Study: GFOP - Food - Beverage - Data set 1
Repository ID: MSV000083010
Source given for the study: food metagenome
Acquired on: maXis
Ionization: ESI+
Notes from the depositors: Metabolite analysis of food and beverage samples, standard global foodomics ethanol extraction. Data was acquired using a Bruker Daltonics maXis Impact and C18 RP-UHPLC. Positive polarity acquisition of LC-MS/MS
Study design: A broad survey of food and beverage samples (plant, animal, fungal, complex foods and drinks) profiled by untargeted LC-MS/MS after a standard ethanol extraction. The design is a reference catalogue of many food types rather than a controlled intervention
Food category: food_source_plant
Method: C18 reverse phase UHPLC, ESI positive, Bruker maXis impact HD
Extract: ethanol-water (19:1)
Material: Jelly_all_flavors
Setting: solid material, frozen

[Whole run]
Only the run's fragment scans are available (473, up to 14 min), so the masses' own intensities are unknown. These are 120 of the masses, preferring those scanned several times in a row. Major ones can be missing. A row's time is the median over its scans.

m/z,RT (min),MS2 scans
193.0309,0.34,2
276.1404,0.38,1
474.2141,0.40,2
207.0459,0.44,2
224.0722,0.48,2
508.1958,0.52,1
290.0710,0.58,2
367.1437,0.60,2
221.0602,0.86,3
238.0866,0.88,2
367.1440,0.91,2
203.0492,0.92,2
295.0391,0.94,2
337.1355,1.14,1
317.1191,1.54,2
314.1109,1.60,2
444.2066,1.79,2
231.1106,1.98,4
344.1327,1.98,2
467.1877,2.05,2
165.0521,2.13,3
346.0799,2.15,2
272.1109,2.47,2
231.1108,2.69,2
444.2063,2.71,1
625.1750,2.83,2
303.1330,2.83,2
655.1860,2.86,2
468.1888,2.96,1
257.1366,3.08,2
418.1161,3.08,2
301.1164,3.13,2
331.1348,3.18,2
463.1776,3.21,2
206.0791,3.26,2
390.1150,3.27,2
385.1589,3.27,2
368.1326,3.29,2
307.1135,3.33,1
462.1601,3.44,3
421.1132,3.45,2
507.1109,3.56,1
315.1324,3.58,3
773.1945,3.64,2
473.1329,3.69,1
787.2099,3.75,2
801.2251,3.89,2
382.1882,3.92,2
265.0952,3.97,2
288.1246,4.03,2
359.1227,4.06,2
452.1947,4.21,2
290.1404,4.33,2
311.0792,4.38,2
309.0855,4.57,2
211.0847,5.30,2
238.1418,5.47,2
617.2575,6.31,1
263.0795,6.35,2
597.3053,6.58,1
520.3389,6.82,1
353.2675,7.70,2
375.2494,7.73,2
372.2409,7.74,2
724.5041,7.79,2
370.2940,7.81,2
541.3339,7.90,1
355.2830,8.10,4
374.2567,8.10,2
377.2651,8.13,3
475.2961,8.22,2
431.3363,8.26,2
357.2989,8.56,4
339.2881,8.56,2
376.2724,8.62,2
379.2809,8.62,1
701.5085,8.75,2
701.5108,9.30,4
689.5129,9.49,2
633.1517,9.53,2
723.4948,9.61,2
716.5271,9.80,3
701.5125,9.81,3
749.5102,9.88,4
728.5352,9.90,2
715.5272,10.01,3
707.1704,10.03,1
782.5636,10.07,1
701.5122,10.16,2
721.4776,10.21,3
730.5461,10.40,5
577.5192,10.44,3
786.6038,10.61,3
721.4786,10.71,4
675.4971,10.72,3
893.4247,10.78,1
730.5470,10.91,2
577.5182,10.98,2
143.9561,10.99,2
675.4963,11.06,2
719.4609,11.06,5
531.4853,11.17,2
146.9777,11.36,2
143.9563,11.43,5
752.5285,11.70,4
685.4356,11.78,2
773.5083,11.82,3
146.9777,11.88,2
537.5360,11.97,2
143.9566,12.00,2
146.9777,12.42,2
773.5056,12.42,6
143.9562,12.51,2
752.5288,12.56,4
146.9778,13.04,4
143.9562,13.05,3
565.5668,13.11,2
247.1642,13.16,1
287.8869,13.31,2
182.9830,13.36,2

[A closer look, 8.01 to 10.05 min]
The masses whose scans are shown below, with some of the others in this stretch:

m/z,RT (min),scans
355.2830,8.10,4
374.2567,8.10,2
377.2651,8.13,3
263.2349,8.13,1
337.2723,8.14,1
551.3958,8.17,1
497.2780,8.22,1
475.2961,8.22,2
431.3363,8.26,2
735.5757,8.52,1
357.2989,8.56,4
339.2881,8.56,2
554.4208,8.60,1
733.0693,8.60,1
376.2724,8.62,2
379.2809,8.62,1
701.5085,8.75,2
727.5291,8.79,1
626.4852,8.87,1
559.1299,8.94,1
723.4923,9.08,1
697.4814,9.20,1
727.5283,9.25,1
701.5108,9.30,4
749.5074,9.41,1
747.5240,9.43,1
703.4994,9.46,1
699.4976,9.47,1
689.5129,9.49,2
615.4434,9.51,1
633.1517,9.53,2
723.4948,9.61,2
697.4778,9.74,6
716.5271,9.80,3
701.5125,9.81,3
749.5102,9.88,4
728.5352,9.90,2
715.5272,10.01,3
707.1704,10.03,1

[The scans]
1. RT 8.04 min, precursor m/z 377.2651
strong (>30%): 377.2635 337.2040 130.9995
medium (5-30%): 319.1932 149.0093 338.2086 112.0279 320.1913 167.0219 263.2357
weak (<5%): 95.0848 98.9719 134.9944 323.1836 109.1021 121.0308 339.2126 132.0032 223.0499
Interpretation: Composition C21H38NaO4+; not identified further. Another ion of the same compound would help confirm this. Some main peaks are unassigned, so the spectrum may be mixed.

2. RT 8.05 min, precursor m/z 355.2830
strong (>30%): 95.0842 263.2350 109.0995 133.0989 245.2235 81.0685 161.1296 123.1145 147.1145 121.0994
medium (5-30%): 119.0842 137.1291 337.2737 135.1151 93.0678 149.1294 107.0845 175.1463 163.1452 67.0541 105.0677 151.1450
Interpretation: Ion C21H39O4+, likely [M+H]+ of C21H38O4; structure open.
Peaks:
67.0541 C5H7+
81.0685 C6H9+
93.0678 C7H9+
95.0842 C7H11+
105.0677 C8H9+
107.0845 C8H11+
109.0995 C8H13+
119.0842 C9H11+
121.0994 C9H13+
123.1145 C9H15+
133.0989 C10H13+
135.1151 C10H15+
147.1145 C11H15+
149.1294 C11H17+
151.1450 C11H19+
161.1296 C12H17+
163.1452 C12H19+
175.1463 C13H19+
245.2235 C18H29+
263.2350 C18H31O+ (loss of C3H8O3)
337.2737 C21H37O3+ (loss of H2O)

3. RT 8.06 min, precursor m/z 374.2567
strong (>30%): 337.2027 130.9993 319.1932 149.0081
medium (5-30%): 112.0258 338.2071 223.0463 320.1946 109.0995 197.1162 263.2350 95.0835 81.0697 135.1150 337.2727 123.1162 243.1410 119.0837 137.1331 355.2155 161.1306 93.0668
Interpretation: Fragments with one fitting formula: 123.1162 C9H15+, 81.0697 C6H9+.

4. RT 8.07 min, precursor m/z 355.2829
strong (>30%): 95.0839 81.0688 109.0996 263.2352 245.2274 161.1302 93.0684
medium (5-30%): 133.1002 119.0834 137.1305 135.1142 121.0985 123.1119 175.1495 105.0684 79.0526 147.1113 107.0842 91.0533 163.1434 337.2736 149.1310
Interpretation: Ion C21H39O4+, likely [M+H]+ of C21H38O4; structure open.
Peaks:
79.0526 C6H7+
81.0688 C6H9+
91.0533 C7H7+
93.0684 C7H9+
95.0839 C7H11+
105.0684 C8H9+
107.0842 C8H11+
109.0996 C8H13+
119.0834 C9H11+
121.0985 C9H13+
133.1002 C10H13+
135.1142 C10H15+
137.1305 C10H17+
149.1310 C11H17+
161.1302 C12H17+
263.2352 C18H31O+ (loss of C3H8O3)
337.2736 C21H37O3+ (loss of H2O)

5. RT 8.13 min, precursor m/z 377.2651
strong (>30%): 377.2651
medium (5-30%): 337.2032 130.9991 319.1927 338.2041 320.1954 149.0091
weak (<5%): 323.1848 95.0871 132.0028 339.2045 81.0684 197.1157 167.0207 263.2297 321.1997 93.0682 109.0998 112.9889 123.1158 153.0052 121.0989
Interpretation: Elutes with scan 2, and together they fit one molecule, C21H38O4, as [M+H]+ there and [M+Na]+ here. The ion is then C21H38NaO4+.

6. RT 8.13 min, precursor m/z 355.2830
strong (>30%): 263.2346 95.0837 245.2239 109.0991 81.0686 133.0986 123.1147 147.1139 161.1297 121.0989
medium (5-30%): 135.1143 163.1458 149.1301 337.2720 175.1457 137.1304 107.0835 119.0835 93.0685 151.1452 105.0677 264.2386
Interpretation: Ion C21H39O4+, likely [M+H]+ of C21H38O4; structure open.
Peaks:
81.0686 C6H9+
93.0685 C7H9+
95.0837 C7H11+
105.0677 C8H9+
107.0835 C8H11+
109.0991 C8H13+
119.0835 C9H11+
121.0989 C9H13+
123.1147 C9H15+
133.0986 C10H13+
135.1143 C10H15+
137.1304 C10H17+
147.1139 C11H15+
149.1301 C11H17+
151.1452 C11H19+
161.1297 C12H17+
163.1458 C12H19+
175.1457 C13H19+
245.2239 C18H29+
263.2346 C18H31O+ (loss of C3H8O3)
337.2720 C21H37O3+ (loss of H2O)

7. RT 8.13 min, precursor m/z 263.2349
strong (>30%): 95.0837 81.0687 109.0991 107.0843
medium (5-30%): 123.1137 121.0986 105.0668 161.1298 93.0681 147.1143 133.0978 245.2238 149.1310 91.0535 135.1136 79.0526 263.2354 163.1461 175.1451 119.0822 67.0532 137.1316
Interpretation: Composition C18H31O+; not identified further. Likely class: Fatty Acyls.
Peaks:
67.0532 C5H7+
79.0526 C6H7+
81.0687 C6H9+
91.0535 C7H7+
93.0681 C7H9+
95.0837 C7H11+
107.0843 C8H11+
109.0991 C8H13+
121.0986 C9H13+
137.1316 C10H17+
147.1143 C11H15+
149.1310 C11H17+
161.1298 C12H17+
163.1461 C12H19+
175.1451 C13H19+ (loss of C5H12O)
245.2238 C18H29+ (loss of H2O)
263.2354 C18H31O+ (precursor)

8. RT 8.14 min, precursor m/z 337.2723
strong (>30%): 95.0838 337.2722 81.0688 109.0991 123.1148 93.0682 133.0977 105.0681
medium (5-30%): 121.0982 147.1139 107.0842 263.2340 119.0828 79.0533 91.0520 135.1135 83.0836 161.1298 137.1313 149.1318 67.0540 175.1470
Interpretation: Elutes with scan 2, and together they fit one molecule, C21H38O4, as [M+H]+ there and [M+H-H2O]+ here. The ion is then C21H37O3+.
Peaks:
67.0540 C5H7+
79.0533 C6H7+
81.0688 C6H9+
83.0836 C6H11+
91.0520 C7H7+
93.0682 C7H9+
95.0838 C7H11+
105.0681 C8H9+
107.0842 C8H11+
109.0991 C8H13+
119.0828 C9H11+
123.1148 C9H15+
137.1313 C10H17+
147.1139 C11H15+
149.1318 C11H17+
161.1298 C12H17+
175.1470 C13H19+
263.2340 C18H31O+ (loss of C3H6O2)
337.2722 C21H37O3+ (precursor)

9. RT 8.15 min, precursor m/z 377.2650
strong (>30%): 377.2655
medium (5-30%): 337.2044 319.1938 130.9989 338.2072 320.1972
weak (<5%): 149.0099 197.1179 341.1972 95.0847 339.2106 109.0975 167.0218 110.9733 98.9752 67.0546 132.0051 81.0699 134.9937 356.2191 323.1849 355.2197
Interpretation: Comes out with scan 2, and together they fit one molecule, C21H38O4, as [M+H]+ there and [M+Na]+ here. So this ion is probably C21H38NaO4+.

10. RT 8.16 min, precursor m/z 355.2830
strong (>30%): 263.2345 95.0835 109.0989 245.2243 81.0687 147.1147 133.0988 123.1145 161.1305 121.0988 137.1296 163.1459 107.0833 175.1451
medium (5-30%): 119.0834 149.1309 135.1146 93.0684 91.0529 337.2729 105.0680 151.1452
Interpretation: Ion C21H39O4+, likely [M+H]+ of C21H38O4; structure open.
Peaks:
81.0687 C6H9+
91.0529 C7H7+
93.0684 C7H9+
95.0835 C7H11+
105.0680 C8H9+
107.0833 C8H11+
109.0989 C8H13+
119.0834 C9H11+
121.0988 C9H13+
123.1145 C9H15+
133.0988 C10H13+
135.1146 C10H15+
137.1296 C10H17+
147.1147 C11H15+
149.1309 C11H17+
151.1452 C11H19+
161.1305 C12H17+
163.1459 C12H19+
175.1451 C13H19+
245.2243 C18H29+
263.2345 C18H31O+ (loss of C3H8O3)
337.2729 C21H37O3+ (loss of H2O)

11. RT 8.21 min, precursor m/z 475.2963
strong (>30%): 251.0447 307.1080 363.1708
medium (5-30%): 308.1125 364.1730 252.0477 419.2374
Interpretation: Ion C28H44O4P+, likely [M+H]+ of C28H43O4P; structure open. Likely class: Organic phosphoric acids and derivatives.
Peaks:
307.1080 C16H20O4P+
363.1708 C20H28O4P+

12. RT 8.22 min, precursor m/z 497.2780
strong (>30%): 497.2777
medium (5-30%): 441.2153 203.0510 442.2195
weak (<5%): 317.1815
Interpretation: Comes out with scan 11, and the two masses fit one molecule, C28H43O4P, as [M+H]+ there and [M+Na]+ here. [M+Na]+ of C28H43O4P; best candidate, uncertain: bis(2,4-ditert-butylphenyl) hydrogen phosphate, CC(C)(C)c1ccc(OP(=O)(O)Oc2ccc(C(C)(C)C)cc2C(C)(C)C)c(C(C)(C)C)c1. Likely class: Organic phosphoric acids and derivatives. Another ion of the same compound would help confirm this.
Peaks:
441.2153 C24H35NaO4P+ (loss of C4H8)
497.2777 C28H43NaO4P+ (precursor)

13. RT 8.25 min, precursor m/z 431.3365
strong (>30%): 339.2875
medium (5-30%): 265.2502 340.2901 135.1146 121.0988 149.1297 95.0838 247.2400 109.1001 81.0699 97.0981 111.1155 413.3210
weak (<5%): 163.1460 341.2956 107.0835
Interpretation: Ion C24H47O6+, likely [M+H]+ of C24H46O6; structure open. Likely class: Glycerolipids.
Chance of each structure for C24H46O6 [M+H]+:
Diglyceryl monooleate, CCCCCCCCC=CCCCCCCCC(=O)OCC(O)COCC(O)CO (0.18)
[2-(2,3-dihydroxypropoxy)-3-hydroxypropyl] octadec-9-enoate, CCCCCCCCC=CCCCCCCCC(=O)OCC(CO)OCC(O)CO (0.15)
CCCCCCCCC=CCCCCCCCC(=O)OC(CO)COCC(O)CO (0.10)
something else (0.57)
Peaks:
81.0699 C6H9+
95.0838 C7H11+
107.0835 C8H11+
109.1001 C8H13+
111.1155 C8H15+
121.0988 C9H13+
135.1146 C10H15+
149.1297 C11H17+
163.1460 C12H19+
265.2502 C18H33O+
339.2875 C21H39O3+ (loss of C3H8O3)
413.3210 C24H45O5+ (loss of H2O)

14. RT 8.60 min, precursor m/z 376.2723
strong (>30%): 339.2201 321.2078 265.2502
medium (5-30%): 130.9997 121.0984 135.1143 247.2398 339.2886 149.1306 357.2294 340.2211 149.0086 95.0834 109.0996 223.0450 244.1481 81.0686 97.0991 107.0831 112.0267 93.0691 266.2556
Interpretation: Fragments with one fitting formula: 97.0991 C7H13+, 93.0691 C7H9+.

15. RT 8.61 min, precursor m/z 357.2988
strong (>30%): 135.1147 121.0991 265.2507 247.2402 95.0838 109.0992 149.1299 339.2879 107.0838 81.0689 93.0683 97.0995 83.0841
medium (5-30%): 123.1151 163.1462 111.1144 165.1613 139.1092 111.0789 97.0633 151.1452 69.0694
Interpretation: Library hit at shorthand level: MG 18:1 | C21H40O4 | [M+H]+. (monoacylglycerol).
Peaks:
81.0689 C6H9+
83.0841 C6H11+
93.0683 C7H9+
95.0838 C7H11+
97.0633 C6H9O+
97.0995 C7H13+
107.0838 C8H11+
109.0992 C8H13+
111.0789 C7H11O+
111.1144 C8H15+
121.0991 C9H13+
123.1151 C9H15+
135.1147 C10H15+
139.1092 C9H15O+
149.1299 C11H17+
151.1452 C11H19+
163.1462 C12H19+
165.1613 C12H21+
247.2402 C18H31+
265.2507 C18H33O+ (loss of C3H8O3)
339.2879 C21H39O3+ (loss of H2O)

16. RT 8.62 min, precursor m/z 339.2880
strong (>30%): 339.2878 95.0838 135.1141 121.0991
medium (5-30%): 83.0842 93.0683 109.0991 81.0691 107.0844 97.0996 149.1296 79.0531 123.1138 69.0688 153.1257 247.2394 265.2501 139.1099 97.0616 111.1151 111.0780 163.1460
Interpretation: Elutes with scan 15, and the two masses fit one molecule, C21H40O4, as [M+H]+ there and [M+H-H2O]+ here. So this ion is probably C21H39O3+.
Peaks:
69.0688 C5H9+
79.0531 C6H7+
81.0691 C6H9+
83.0842 C6H11+
93.0683 C7H9+
95.0838 C7H11+
97.0996 C7H13+
107.0844 C8H11+
109.0991 C8H13+
111.0780 C7H11O+
111.1151 C8H15+
121.0991 C9H13+
135.1141 C10H15+
139.1099 C9H15O+
149.1296 C11H17+
153.1257 C10H17O+
163.1460 C12H19+
247.2394 C18H31+ (loss of C3H8O3)
265.2501 C18H33O+ (loss of C3H6O2)
339.2878 C21H39O3+ (precursor)

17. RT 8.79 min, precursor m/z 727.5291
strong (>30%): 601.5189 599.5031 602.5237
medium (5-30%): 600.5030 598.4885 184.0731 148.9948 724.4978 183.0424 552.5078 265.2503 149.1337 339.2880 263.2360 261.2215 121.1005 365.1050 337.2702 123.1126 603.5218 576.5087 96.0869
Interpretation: Ion C41H76O8P+, likely [M+H]+ of C41H75O8P; structure open.
Peaks:
121.1005 C9H13+
183.0424 C12H7O2+
263.2360 C18H31O+
265.2503 C18H33O+
337.2702 C21H37O3+
339.2880 C21H39O3+
599.5031 C39H67O4+
601.5189 C39H69O4+

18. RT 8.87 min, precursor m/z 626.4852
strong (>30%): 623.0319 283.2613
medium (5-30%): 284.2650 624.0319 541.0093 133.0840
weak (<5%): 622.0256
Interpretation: Composition C32H68NO10+; not identified further. Some main peaks are unassigned, so the spectrum may be mixed.

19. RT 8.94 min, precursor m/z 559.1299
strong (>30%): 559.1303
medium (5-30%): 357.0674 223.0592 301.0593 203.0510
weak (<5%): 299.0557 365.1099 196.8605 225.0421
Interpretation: Likely siloxane background ion. This scan alone may not settle the call.

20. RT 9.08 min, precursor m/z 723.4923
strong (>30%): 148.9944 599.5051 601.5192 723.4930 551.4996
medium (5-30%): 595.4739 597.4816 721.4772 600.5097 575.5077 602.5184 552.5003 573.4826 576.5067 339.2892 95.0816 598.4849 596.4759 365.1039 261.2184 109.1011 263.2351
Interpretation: [M+Na]+ of C39H73O8P; a weak lead is 1-palmitoyl-2-linoleoyl-glycero-3-phosphoethanol, CCCCCC=CCC=CCCCCCCCC(=O)OC(COC(=O)CCCCCCCCCCCCCCC)COP(=O)(O)OCC or something close to it.
Peaks:
109.1011 C8H13+
148.9944 C2H7NaO4P+
263.2351 C18H31O+
339.2892 C21H39O3+
723.4930 C39H73NaO8P+ (precursor)

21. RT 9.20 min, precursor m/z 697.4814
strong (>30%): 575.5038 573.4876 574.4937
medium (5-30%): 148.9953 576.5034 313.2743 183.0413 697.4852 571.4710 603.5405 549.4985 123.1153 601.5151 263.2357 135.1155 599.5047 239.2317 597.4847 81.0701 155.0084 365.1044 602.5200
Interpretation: Tentative composition C39H70O8P+. Likely class: Glycerophospholipids. This scan alone may not settle the call.
Peaks:
81.0701 C6H9+
123.1153 C9H15+
135.1155 C10H15+
155.0084 C3H8O5P+
263.2357 C18H31O+
571.4710 C37H63O4+
573.4876 C37H65O4+
597.4847 C39H65O4+
601.5151 C39H69O4+ (loss of HO4P)

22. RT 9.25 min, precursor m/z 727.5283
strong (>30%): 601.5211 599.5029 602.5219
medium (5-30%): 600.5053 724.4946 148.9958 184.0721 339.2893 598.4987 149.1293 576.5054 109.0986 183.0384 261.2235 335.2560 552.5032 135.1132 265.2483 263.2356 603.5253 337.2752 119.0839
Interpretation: Composition C41H76O8P+; not identified further.
Peaks:
109.0986 C8H13+
119.0839 C9H11+
149.1293 C11H17+
183.0384 C5H12O5P+
263.2356 C18H31O+
265.2483 C18H33O+
335.2560 C21H35O3+
339.2893 C21H39O3+
599.5029 C39H67O4+

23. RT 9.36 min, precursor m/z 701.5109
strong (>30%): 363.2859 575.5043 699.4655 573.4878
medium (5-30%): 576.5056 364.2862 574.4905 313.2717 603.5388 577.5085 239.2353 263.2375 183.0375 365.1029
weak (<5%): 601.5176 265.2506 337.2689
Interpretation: [M+H]+ of C39H73O8P; a weak lead is 1-palmitoyl-2-linoleoyl-glycero-3-phosphoethanol, CCCCCC=CCC=CCCCCCCCC(=O)OC(COC(=O)CCCCCCCCCCCCCCC)COP(=O)(O)OCC or something close to it.
Chance of each structure for C39H73O8P [M+H]+:
1-palmitoyl-2-linoleoyl-glycero-3-phosphoethanol, CCCCCC=CCC=CCCCCCCCC(=O)OC(COC(=O)CCCCCCCCCCCCCCC)COP(=O)(O)OCC (0.33)
CCCCCC=CCC=CCCCCCCCC(=O)OCC(COP(=O)(O)OCC)OC(=O)CCCCCCCCCCCCCCC (0.10)
CCCCCC=CCC=CCCCCCCCCCC(=O)OC(COC(=O)CCCCCCCCCCCCC)COP(=O)(O)OCC (0.04)
something else (0.53)
Peaks:
239.2353 C16H31O+
265.2506 C18H33O+
313.2717 C19H37O3+
337.2689 C21H37O3+
363.2859 C23H39O3+
573.4878 C37H65O4+
601.5176 C39H69O4+

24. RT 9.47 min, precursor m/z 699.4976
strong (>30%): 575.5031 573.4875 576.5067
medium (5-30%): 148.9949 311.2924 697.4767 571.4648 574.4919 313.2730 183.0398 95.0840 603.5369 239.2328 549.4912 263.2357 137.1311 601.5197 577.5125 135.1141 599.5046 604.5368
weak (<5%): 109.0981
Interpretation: [M+H]+ of C39H71O8P; a weak lead is CCC=CCC=CCC=CCCCCCCCC(=O)OC(COC(=O)CCCCCCCCCCCCCCC)COP(=O)(O)OCC or something close to it. This scan alone may not settle the call.
Peaks:
95.0840 C7H11+
135.1141 C10H15+
137.1311 C10H17+
183.0398 C5H12O5P+
239.2328 C16H31O+
263.2357 C18H31O+
311.2924 C20H39O2+
313.2730 C19H37O3+
571.4648 C37H63O4+
573.4875 C37H65O4+
575.5031 C37H67O4+
599.5046 C36H72O4P+ (loss of C3O4)

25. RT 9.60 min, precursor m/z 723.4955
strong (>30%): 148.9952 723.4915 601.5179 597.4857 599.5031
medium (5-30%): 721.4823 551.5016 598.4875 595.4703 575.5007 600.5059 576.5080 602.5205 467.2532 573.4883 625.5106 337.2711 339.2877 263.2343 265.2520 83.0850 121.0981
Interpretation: [M+Na]+ of C39H73O8P; a weak lead is 1-palmitoyl-2-linoleoyl-glycero-3-phosphoethanol, CCCCCC=CCC=CCCCCCCCC(=O)OC(COC(=O)CCCCCCCCCCCCCCC)COP(=O)(O)OCC or something close to it. Another ion of the same compound would help confirm this.
Peaks:
83.0850 C6H11+
148.9952 C2H7NaO4P+
265.2520 C18H33O+
339.2877 C21H39O3+
551.5016 C35H67O4+
625.5106 C39H70NaO4+ (loss of H3PO4)
723.4915 C39H73NaO8P+ (precursor)

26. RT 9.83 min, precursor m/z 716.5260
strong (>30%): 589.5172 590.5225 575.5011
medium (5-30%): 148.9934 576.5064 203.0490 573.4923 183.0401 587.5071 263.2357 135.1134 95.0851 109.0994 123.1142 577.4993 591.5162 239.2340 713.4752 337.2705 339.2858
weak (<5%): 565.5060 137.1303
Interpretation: Ion C39H75NO8P+, likely [M+H]+ of C39H74NO8P; structure open. This scan alone may not settle the call.
Chance of each structure for C39H74NO8P [M+H]+:
CCCCCC=CCC=CCCCCCCCC(=O)OCC(O)COP(=O)(O)OCCNC(=O)CCCCCCCCCCCCCCC (0.44)
CCCCCC=CCC=CCCCCCCCC(=O)OC(CO)COP(=O)(O)OC(CN)C(=O)CCCCCCCCCCCCCCC (0.04)
something else (0.52)
Peaks:
95.0851 C7H11+
109.0994 C8H13+
123.1142 C9H15+
137.1303 C10H17+
183.0401 C5H12O5P+
239.2340 C16H31O+
263.2357 C18H31O+
337.2705 C21H37O3+
339.2858 C21H39O3+
573.4923 C34H70O4P+
575.5011 C37H67O4+
587.5071 C35H72O4P+
589.5172 C38H69O4+

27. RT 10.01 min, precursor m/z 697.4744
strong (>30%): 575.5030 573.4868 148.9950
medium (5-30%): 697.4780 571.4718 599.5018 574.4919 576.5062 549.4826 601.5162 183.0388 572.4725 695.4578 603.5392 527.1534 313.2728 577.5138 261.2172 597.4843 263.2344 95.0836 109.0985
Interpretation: Ion C39H70O8P+, likely [M+H]+ of C39H69O8P; structure open. Likely class: Glycerophospholipids. This scan alone may not settle the call.
Peaks:
95.0836 C7H11+
109.0985 C8H13+
183.0388 C5H12O5P+
261.2172 C18H29O+
263.2344 C18H31O+
313.2728 C19H37O3+
549.4826 C35H65O4+
571.4718 C37H63O4+
573.4868 C37H65O4+
575.5030 C37H67O4+
577.5138 C37H69O4+
597.4843 C39H65O4+
599.5018 C39H67O4+ (loss of H3PO4)
601.5162 C39H69O4+ (loss of HO4P)
697.4780 C39H70O8P+ (precursor)

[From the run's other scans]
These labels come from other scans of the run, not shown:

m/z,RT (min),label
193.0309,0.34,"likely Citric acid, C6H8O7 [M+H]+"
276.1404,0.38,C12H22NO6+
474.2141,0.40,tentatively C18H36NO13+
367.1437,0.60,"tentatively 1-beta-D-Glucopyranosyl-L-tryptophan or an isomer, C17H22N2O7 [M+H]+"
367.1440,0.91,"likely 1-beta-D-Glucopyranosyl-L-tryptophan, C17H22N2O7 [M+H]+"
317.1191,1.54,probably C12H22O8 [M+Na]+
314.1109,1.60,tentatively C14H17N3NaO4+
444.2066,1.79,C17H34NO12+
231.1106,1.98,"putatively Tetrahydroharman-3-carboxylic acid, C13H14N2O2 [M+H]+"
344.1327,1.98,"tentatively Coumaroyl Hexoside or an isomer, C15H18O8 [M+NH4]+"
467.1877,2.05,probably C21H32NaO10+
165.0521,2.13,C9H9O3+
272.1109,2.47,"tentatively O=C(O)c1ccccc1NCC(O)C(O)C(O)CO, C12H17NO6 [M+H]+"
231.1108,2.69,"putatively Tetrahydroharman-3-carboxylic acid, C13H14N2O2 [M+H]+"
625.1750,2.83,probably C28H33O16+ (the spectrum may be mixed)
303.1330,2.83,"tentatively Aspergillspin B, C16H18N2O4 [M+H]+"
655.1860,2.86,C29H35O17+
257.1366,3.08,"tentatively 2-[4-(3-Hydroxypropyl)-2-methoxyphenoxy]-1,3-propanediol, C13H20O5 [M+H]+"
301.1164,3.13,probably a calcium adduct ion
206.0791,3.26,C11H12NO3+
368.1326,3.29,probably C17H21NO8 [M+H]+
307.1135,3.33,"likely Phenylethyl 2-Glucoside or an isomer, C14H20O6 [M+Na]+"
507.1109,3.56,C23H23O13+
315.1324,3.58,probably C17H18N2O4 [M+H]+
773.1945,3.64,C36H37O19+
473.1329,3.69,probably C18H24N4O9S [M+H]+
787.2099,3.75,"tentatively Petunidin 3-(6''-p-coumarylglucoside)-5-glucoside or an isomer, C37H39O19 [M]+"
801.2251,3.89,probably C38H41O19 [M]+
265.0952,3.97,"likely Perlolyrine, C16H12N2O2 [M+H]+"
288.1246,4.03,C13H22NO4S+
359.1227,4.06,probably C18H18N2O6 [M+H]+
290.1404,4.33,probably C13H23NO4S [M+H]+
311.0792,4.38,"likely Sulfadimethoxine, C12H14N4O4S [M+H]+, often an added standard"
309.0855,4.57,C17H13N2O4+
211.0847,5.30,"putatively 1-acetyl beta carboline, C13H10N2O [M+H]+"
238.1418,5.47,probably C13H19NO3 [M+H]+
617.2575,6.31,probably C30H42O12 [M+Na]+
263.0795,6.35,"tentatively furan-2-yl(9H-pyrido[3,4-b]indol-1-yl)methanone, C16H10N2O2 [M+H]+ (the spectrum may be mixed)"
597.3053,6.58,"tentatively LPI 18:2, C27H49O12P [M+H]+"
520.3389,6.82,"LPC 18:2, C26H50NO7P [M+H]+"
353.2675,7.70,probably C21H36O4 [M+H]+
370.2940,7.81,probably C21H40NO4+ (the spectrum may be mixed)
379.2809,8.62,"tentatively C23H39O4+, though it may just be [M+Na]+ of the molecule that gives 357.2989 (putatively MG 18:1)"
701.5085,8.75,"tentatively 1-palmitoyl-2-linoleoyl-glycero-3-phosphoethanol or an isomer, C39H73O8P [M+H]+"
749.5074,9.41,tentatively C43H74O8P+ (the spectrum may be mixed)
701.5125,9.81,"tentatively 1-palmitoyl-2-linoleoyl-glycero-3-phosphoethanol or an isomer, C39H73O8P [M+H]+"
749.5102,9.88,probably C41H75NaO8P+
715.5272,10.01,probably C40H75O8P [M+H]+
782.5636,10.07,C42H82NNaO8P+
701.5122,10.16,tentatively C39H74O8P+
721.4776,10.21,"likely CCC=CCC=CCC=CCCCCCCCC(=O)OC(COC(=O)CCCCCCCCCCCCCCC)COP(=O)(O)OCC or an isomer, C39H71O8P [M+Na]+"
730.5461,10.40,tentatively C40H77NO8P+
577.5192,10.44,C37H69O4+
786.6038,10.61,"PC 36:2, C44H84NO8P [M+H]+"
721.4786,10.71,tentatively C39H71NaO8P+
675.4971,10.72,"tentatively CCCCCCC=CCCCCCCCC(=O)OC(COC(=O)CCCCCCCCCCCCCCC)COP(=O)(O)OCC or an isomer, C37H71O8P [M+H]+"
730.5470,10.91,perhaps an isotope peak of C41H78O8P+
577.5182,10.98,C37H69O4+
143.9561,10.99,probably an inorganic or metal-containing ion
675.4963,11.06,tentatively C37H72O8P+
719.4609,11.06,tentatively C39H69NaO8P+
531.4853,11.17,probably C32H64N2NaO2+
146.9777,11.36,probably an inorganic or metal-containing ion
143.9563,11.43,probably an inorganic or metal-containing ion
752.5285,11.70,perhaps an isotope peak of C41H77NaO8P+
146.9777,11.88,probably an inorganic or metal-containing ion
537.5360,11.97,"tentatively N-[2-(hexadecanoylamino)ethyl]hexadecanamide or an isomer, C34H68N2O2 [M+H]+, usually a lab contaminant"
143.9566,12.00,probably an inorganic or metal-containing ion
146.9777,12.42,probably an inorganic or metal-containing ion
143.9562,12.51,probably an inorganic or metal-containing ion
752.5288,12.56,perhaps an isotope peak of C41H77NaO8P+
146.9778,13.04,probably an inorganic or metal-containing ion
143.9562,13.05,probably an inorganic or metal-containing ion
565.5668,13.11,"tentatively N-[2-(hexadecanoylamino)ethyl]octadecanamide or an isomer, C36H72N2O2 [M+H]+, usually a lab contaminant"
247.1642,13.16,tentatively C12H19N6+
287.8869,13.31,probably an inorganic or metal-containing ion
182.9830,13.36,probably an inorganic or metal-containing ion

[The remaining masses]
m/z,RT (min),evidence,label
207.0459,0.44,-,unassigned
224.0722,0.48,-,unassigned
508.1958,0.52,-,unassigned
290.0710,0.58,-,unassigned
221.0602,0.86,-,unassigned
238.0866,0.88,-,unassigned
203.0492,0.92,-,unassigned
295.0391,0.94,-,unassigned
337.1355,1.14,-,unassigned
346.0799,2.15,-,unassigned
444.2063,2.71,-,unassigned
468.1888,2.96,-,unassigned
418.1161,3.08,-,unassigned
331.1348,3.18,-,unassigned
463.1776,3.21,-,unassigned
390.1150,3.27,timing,probably [M+Na]+ of the molecule that gives 368.1326 (C17H21NO8)
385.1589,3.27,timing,probably [M+NH4]+ of the molecule that gives 368.1326 (C17H21NO8)
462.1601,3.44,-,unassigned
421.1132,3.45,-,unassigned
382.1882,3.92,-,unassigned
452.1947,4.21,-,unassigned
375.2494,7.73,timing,probably [M+Na]+ of the molecule that gives 353.2675 (C21H36O4)
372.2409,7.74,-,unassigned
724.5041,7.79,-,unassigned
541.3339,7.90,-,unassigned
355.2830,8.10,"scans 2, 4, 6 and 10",probably C21H38O4 [M+H]+
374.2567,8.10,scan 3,unassigned
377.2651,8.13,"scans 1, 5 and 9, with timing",probably [M+Na]+ of the molecule that gives 355.2830 (C21H38O4)
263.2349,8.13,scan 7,C18H31O+
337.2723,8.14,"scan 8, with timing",probably [M+H-H2O]+ of the molecule that gives 355.2830 (C21H38O4)
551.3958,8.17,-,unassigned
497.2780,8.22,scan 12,"tentatively bis(2,4-ditert-butylphenyl) hydrogen phosphate, C28H43O4P [M+Na]+, usually a lab contaminant"
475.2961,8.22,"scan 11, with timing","probably [M+H]+ of the molecule that gives 497.2780 (C28H43O4P), usually a lab contaminant"
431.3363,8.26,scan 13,probably C24H46O6 [M+H]+
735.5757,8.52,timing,probably [2M+Na]+ of the molecule that gives 357.2989 (putatively MG 18:1)
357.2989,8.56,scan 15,"putatively MG 18:1, C21H40O4 [M+H]+"
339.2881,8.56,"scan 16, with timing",probably [M+H-H2O]+ of the molecule that gives 357.2989 (putatively MG 18:1)
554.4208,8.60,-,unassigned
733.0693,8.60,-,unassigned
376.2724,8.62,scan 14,unassigned
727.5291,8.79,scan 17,probably C41H75O8P [M+H]+
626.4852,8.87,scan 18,probably C32H68NO10+ (the spectrum may be mixed)
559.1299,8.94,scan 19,probably a siloxane background ion
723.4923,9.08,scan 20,"tentatively 1-palmitoyl-2-linoleoyl-glycero-3-phosphoethanol or an isomer, C39H73O8P [M+Na]+"
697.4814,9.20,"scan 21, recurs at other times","tentatively C39H70O8P+ (perhaps background, or a peak's tail)"
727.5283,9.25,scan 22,C41H76O8P+
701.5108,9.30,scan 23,"tentatively 1-palmitoyl-2-linoleoyl-glycero-3-phosphoethanol or an isomer, C39H73O8P [M+H]+"
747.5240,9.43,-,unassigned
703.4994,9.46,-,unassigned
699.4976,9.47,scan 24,"tentatively CCC=CCC=CCC=CCCCCCCCC(=O)OC(COC(=O)CCCCCCCCCCCCCCC)COP(=O)(O)OCC or an isomer, C39H71O8P [M+H]+"
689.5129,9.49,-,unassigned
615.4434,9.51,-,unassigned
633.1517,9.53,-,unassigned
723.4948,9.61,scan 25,"tentatively 1-palmitoyl-2-linoleoyl-glycero-3-phosphoethanol or an isomer, C39H73O8P [M+Na]+"
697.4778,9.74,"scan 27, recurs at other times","probably C39H69O8P [M+H]+ (perhaps background, or a peak's tail)"
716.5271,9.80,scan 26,probably C39H74NO8P [M+H]+
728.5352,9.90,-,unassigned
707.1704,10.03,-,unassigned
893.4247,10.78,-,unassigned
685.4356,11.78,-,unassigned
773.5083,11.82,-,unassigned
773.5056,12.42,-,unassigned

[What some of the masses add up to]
- At 3.29 min, 3 masses probably come from one molecule, C17H21NO8: 368.1326 [M+H]+, 390.1150 [M+Na]+ and 385.1589 [M+NH4]+.
- At 7.70 min, 2 masses probably come from one molecule, C21H36O4: 353.2675 [M+H]+ and 375.2494 [M+Na]+.
- At 8.10 min, 3 masses probably come from one molecule, C21H38O4: 355.2830 [M+H]+, 377.2651 [M+Na]+ and 337.2723 [M+H-H2O]+.
- At 8.22 min, 2 masses probably come from one molecule, tentatively bis(2,4-ditert-butylphenyl) hydrogen phosphate (C28H43O4P), usually a lab contaminant: 497.2780 [M+Na]+ and 475.2961 [M+H]+.
- At 8.56 min, 3 masses probably come from one molecule, putatively MG 18:1 (C21H40O4): 357.2989 [M+H]+, 339.2881 [M+H-H2O]+ and 735.5757 [2M+Na]+.